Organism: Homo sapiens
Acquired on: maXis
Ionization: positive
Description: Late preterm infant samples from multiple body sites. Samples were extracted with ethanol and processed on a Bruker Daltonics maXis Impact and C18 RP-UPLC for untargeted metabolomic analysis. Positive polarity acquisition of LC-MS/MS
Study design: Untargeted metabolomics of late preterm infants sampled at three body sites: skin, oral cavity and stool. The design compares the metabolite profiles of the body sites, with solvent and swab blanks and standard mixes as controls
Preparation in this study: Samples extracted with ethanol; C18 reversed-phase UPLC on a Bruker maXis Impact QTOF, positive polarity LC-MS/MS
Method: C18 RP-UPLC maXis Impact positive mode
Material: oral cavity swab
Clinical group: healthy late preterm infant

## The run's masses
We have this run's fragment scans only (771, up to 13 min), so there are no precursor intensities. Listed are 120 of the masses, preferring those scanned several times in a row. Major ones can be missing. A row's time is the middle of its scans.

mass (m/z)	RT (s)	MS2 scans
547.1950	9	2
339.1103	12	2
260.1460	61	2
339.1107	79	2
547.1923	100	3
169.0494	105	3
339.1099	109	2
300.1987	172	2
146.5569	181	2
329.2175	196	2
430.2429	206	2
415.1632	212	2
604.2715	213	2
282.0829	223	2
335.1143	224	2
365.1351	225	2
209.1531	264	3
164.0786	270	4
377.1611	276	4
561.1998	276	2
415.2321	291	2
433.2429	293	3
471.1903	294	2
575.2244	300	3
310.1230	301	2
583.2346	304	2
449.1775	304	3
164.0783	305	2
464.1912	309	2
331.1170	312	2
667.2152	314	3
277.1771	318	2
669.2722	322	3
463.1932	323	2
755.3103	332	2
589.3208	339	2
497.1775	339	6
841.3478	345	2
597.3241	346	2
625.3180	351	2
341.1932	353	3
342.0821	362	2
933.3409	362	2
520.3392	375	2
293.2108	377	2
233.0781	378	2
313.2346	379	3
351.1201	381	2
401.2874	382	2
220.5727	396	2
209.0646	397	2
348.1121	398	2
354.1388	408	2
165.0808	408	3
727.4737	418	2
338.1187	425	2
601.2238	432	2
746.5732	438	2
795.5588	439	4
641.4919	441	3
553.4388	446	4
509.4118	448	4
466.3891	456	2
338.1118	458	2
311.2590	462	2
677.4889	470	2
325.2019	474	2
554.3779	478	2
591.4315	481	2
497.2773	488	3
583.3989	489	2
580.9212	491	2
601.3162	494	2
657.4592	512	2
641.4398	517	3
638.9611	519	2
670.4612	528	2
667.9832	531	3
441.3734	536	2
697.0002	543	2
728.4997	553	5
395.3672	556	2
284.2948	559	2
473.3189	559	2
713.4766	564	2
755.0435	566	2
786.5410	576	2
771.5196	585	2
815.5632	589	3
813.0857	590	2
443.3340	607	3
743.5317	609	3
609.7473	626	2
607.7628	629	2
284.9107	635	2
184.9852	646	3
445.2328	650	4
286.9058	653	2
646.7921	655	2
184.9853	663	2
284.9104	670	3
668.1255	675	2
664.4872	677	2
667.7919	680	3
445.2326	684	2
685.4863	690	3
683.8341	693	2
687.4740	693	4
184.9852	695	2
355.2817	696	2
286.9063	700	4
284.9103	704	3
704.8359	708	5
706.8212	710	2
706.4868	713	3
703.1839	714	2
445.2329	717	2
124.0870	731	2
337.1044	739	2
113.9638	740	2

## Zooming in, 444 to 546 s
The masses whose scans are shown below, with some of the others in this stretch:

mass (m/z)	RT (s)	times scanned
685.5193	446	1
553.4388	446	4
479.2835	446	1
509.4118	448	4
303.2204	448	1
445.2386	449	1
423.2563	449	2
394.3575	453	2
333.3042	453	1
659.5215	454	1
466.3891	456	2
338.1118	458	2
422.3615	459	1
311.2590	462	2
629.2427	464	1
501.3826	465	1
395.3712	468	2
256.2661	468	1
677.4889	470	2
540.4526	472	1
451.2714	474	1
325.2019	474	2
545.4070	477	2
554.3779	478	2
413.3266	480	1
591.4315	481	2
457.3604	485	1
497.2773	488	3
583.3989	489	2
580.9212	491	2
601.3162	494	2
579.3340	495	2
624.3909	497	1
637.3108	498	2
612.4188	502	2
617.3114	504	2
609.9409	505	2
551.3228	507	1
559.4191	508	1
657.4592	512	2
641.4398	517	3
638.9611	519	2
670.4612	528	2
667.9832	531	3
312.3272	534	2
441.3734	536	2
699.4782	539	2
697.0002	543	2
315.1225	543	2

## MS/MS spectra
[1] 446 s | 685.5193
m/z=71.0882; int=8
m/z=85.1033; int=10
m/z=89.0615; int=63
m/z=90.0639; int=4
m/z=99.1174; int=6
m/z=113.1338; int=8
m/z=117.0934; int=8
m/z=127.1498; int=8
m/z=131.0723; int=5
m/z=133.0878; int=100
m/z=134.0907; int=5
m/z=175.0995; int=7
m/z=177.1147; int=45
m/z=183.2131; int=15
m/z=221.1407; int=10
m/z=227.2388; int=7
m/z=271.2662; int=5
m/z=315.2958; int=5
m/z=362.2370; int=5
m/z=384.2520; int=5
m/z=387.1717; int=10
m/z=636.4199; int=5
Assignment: Ion C35H73O12+, likely [M+H]+ of C35H72O12; structure open. Estimated probability 0.89. Likely class: Organooxygen compounds.
Annotated peaks:
  89.0615 C4H9O2+
  99.1174 C7H15+
  113.1338 C8H17+
  127.1498 C9H19+
  131.0723 C6H11O3+
  133.0878 C6H13O3+
  183.2131 C13H27+
  221.1407 C10H21O5+
  227.2388 C15H31O+
  271.2662 C17H35O2+
Chance of each structure for C35H72O12 [M+H]+:
  CCCCCCCCCCCCCOCCOCCOCCOCCOCCOCCOCCOCCOCCOCCOCCO: 0.42
  CC(C)CCCCCCCCCCOCCOCCOCCOCCOCCOCCOCCOCCOCCOCCOCCO: 0.05
  none of these: 0.53

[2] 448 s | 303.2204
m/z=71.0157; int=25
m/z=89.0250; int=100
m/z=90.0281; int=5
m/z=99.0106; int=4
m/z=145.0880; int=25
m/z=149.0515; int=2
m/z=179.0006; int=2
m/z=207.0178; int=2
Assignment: Ion C16H31O5+, likely [M+H]+ of C16H30O5; structure open. A better scan would help confirm this. Estimated probability 0.81.
Annotated peaks:
  89.0250 C3H5O3+
  145.0880 C7H13O3+
Chance of each structure for C16H30O5 [M+H]+:
  dibutyl 2-butoxybutanedioate, CCCCOC(=O)CC(OCCCC)C(=O)OCCCC: 0.47
  bis(2-methylpropyl) 2-(2-methylpropoxy)butanedioate, CC(C)COC(=O)CC(OCC(C)C)C(=O)OCC(C)C: 0.08
  none of these: 0.45

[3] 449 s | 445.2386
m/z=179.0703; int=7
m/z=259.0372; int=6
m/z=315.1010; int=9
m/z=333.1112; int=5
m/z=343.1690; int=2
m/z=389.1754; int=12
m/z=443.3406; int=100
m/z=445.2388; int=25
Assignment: Best ion formula, uncertain: C20H39NaO7P+. A better scan would help confirm this. Much of the strong signal is not assigned to this ion.

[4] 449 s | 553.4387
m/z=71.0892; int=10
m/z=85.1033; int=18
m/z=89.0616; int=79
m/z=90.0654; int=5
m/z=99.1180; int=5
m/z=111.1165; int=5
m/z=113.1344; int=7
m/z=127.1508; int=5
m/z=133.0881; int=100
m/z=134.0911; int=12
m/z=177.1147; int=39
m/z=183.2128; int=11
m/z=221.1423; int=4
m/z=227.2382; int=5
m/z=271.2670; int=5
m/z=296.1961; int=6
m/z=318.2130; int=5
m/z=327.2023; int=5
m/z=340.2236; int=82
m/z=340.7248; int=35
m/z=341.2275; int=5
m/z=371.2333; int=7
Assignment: Best ion formula, uncertain: C29H61O9+. A better scan would help confirm this. Much of the strong signal is not assigned to this ion.

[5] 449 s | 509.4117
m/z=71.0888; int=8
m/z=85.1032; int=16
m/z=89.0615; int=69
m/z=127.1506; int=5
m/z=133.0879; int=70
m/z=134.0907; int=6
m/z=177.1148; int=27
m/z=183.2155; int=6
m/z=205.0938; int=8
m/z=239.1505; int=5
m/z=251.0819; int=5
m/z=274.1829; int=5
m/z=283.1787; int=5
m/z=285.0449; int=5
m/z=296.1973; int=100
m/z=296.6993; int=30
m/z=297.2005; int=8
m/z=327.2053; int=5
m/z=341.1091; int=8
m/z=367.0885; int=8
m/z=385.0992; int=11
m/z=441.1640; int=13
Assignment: Best ion formula, uncertain: C27H57O8+. A better scan would help confirm this. Much of the strong signal is not assigned to this ion.

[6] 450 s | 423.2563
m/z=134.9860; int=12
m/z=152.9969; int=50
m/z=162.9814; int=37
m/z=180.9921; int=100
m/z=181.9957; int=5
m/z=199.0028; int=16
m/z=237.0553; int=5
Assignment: Tentatively dibutyl 2-dibutoxyphosphorylbutanedioate, CCCCOC(=O)CC(C(=O)OCCCC)P(=O)(OCCCC)OCCCC (C20H39O7P, [M+H]+). A better scan would help confirm this. Estimated probability 0.55.
Annotated peaks:
  134.9860 C3H4O4P+
  152.9969 C3H6O5P+
  180.9921 C4H6O6P+
  237.0553 C8H14O6P+
Chance of each structure for C20H39O7P [M+H]+:
  dibutyl 2-dibutoxyphosphorylbutanedioate, CCCCOC(=O)CC(C(=O)OCCCC)P(=O)(OCCCC)OCCCC: 0.55
  none of these: 0.45

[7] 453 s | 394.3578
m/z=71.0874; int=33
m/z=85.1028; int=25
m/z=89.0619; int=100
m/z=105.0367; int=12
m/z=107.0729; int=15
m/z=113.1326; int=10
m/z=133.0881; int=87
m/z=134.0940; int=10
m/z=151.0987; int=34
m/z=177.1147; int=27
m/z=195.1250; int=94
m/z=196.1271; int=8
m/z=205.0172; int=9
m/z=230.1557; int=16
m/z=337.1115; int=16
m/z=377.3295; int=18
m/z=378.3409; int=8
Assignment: Ion C21H48NO5+, likely [M+NH4]+ of C21H44O5; structure open.

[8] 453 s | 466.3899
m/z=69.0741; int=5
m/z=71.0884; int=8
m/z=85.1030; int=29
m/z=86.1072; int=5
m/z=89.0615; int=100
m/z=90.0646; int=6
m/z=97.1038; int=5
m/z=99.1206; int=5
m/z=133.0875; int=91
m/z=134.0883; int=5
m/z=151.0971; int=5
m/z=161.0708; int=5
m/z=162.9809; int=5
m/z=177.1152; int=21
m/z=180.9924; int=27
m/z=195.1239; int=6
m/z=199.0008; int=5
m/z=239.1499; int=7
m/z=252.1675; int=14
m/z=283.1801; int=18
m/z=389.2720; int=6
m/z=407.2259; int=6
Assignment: Low-mass fragments fit 89.0615 C4H9O2+, 85.1030 C6H13+. Possible markers: 89.0615 (polyethylene glycol unit).

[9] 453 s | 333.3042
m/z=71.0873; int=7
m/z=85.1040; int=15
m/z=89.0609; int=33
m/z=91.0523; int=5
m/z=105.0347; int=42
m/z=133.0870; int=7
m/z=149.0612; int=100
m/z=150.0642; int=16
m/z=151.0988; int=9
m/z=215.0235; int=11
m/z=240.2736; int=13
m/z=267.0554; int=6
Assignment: Best ion formula, uncertain: C19H41O4+. A better scan would help confirm this.

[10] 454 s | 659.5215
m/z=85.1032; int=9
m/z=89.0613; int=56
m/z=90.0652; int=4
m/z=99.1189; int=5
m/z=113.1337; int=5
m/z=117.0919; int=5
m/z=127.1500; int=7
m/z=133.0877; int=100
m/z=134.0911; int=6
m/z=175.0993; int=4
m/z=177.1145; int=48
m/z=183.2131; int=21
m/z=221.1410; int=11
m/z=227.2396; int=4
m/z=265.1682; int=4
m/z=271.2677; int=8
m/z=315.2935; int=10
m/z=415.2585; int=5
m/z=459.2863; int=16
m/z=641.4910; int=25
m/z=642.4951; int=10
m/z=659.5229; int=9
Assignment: Low-mass fragments fit 127.1500 C9H19+, 89.0613 C4H9O2+, 85.1032 C6H13+. Possible markers: 89.0613 (polyethylene glycol unit).

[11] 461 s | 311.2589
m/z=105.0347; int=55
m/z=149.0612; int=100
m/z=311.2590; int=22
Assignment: Best ion formula, uncertain: C19H35O3+. Another ion of the same compound would help confirm this.

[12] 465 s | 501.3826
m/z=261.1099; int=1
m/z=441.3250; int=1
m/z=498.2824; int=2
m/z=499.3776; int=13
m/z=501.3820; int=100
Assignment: Best ion formula, uncertain: C26H54NaO7+. Another ion of the same compound would help confirm this.

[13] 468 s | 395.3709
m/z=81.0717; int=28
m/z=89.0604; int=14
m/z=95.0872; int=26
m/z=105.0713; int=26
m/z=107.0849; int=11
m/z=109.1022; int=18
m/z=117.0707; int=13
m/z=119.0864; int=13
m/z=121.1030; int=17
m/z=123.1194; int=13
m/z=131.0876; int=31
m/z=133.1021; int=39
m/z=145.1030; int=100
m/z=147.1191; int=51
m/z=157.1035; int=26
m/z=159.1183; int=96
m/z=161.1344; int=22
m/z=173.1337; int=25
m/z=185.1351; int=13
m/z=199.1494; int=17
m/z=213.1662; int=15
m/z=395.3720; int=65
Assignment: Ion C29H47+, likely [M+H-2H2O]+ of C29H50O2; structure open. Estimated probability 0.90. Likely class: Steroids and steroid derivatives.
Annotated peaks:
  81.0717 C6H9+
  95.0872 C7H11+
  105.0713 C8H9+
  107.0849 C8H11+
  109.1022 C8H13+
  117.0707 C9H9+
  119.0864 C9H11+
  121.1030 C9H13+
  131.0876 C10H11+
  133.1021 C10H13+
  145.1030 C11H13+
  159.1183 C12H15+
  161.1344 C12H17+
  173.1337 C13H17+
  199.1494 C15H19+
  213.1662 C16H21+
  395.3720 C29H47+ (precursor)

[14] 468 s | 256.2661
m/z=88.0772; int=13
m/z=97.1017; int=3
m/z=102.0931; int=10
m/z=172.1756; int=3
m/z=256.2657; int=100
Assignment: Tentatively Palmitamide, CCCCCCCCCCCCCCCC(N)=O or a related isomer (C16H33NO, [M+H]+). Estimated probability 0.64. Likely class: Fatty Acyls.
Annotated peaks:
  88.0772 C4H10NO+
  97.1017 C7H13+
  102.0931 C5H12NO+
  256.2657 C16H34NO+ (precursor)
Chance of each structure for C16H33NO [M+H]+:
  Palmitamide, CCCCCCCCCCCCCCCC(N)=O: 0.47
  N-methylpentadecanamide, CCCCCCCCCCCCCCC(=O)NC: 0.05
  none of these: 0.48

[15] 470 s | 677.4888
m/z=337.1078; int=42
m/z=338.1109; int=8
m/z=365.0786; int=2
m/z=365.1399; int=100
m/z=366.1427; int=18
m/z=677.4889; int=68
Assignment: Best ion formula, uncertain: C34H70NaO11+. Another ion of the same compound would help confirm this.

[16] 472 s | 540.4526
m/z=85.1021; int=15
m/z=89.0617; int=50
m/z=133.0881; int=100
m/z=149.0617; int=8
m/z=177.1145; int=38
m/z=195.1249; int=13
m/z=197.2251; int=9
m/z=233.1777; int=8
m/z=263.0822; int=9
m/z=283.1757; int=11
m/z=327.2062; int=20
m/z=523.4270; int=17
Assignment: Best ion formula, uncertain: C28H62NO8+. A better scan would help confirm this. Estimated probability 0.73.
Annotated peaks:
  85.1021 C6H13+
  149.0617 C9H9O2+
  195.1249 C8H19O5+
  197.2251 C14H29+
  283.1757 C12H27O7+
  523.4270 C28H59O8+ (loss of NH3)

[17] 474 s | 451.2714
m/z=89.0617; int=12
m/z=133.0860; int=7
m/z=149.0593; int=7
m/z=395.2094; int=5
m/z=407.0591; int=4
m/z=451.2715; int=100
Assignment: Best ion formula, uncertain: C23H40NaO7+. Another ion of the same compound would help confirm this. Estimated probability 0.58.
Annotated peaks:
  89.0617 C4H9O2+
  133.0860 C6H13O3+
  395.2094 C19H32NaO7+ (loss of C4H8)
  451.2715 C23H40NaO7+ (precursor)

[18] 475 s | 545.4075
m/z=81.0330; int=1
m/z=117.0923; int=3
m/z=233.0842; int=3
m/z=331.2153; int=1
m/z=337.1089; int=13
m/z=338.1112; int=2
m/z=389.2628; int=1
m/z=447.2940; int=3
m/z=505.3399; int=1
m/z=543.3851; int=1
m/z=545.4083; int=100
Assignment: Best ion formula, uncertain: C28H58NaO8+. Another ion of the same compound would help confirm this.

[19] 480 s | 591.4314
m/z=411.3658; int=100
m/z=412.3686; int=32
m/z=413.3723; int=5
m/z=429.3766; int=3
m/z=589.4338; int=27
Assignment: Best ion formula, uncertain: C35H59O7+. A better scan would help confirm this. Estimated probability 0.68.
Annotated peaks:
  411.3658 C29H47O+
Chance of each structure for C35H58O7 [M+H]+:
  CCC(CCC(C)C1CCC2C3C(=O)C=C4CC(OC5OC(CO)C(O)C(O)C5O)CCC4(C)C3CCC12C)C(C)C: 0.18
  none of these: 0.82

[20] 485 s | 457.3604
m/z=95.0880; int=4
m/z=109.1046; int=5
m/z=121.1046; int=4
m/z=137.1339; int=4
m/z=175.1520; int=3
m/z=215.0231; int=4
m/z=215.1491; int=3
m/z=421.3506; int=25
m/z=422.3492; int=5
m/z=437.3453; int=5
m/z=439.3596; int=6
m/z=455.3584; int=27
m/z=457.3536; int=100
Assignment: Best ion formula, uncertain: C30H47O3+. The selected precursor is its M+2 isotope peak.

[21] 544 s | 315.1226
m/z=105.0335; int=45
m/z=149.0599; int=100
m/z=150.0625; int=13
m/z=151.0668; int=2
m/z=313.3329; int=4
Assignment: Likely Diethylene glycol dibenzoate, O=C(OCCOCCOC(=O)c1ccccc1)c1ccccc1 or a close isomer (C18H18O5, [M+H]+). Estimated probability 0.89.
Annotated peaks:
  105.0335 C7H5O+
  149.0599 C9H9O2+
Chance of each structure for C18H18O5 [M+H]+:
  Diethylene glycol dibenzoate, O=C(OCCOCCOC(=O)c1ccccc1)c1ccccc1: 0.42
  none of these: 0.58

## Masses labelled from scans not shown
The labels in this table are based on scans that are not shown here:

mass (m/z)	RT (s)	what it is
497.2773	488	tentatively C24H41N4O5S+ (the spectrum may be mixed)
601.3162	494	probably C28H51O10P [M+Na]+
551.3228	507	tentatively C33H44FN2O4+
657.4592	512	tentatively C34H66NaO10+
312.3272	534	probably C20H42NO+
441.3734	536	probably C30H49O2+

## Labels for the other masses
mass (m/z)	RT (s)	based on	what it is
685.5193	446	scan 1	probably C35H72O12 [M+H]+
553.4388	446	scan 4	tentatively C29H61O9+ (the spectrum may be mixed)
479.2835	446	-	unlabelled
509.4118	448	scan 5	tentatively C27H57O8+ (the spectrum may be mixed)
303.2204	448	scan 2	probably C16H30O5 [M+H]+
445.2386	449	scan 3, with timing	probably [M+Na]+ of the molecule that gives 423.2563 (tentatively dibutyl 2-dibutoxyphosphorylbutanedioate), usually a lab contaminant
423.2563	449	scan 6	tentatively dibutyl 2-dibutoxyphosphorylbutanedioate, C20H39O7P [M+H]+, usually a lab contaminant
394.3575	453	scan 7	probably C21H44O5 [M+NH4]+
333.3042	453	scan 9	tentatively C19H41O4+
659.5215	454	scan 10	unlabelled
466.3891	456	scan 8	unlabelled
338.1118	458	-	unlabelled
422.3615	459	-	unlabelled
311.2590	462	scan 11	tentatively C19H35O3+
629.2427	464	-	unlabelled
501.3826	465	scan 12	tentatively C26H54NaO7+
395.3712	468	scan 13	probably C29H50O2 [M+H-2H2O]+
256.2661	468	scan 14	tentatively Palmitamide or an isomer, C16H33NO [M+H]+, usually a lab contaminant
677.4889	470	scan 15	tentatively C34H70NaO11+
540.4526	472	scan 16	tentatively C28H62NO8+
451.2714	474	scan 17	tentatively C23H40NaO7+
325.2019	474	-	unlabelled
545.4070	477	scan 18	tentatively C28H58NaO8+
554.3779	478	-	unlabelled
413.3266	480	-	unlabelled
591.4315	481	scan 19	tentatively C35H59O7+
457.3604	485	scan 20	perhaps an isotope peak of C30H47O3+
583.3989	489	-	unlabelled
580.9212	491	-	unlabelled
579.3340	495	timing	probably [M+H]+ of the molecule that gives 601.3162 (C28H51O10P)
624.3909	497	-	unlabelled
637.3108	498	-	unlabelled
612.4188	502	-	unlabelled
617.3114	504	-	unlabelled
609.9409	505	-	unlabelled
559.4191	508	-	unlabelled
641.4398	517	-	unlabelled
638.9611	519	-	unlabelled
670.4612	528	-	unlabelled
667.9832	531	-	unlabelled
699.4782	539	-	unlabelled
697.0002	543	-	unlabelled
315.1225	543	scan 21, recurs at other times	likely Diethylene glycol dibenzoate or an isomer, C18H18O5 [M+H]+, usually a lab contaminant (perhaps background, or a peak's tail)

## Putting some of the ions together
- At 449 s, 2 masses probably come from one molecule, tentatively dibutyl 2-dibutoxyphosphorylbutanedioate (C20H39O7P), usually a lab contaminant: 423.2563 [M+H]+ and 445.2386 [M+Na]+.
- At 494 s, 2 masses probably come from one molecule, C28H51O10P: 601.3162 [M+Na]+ and 579.3340 [M+H]+.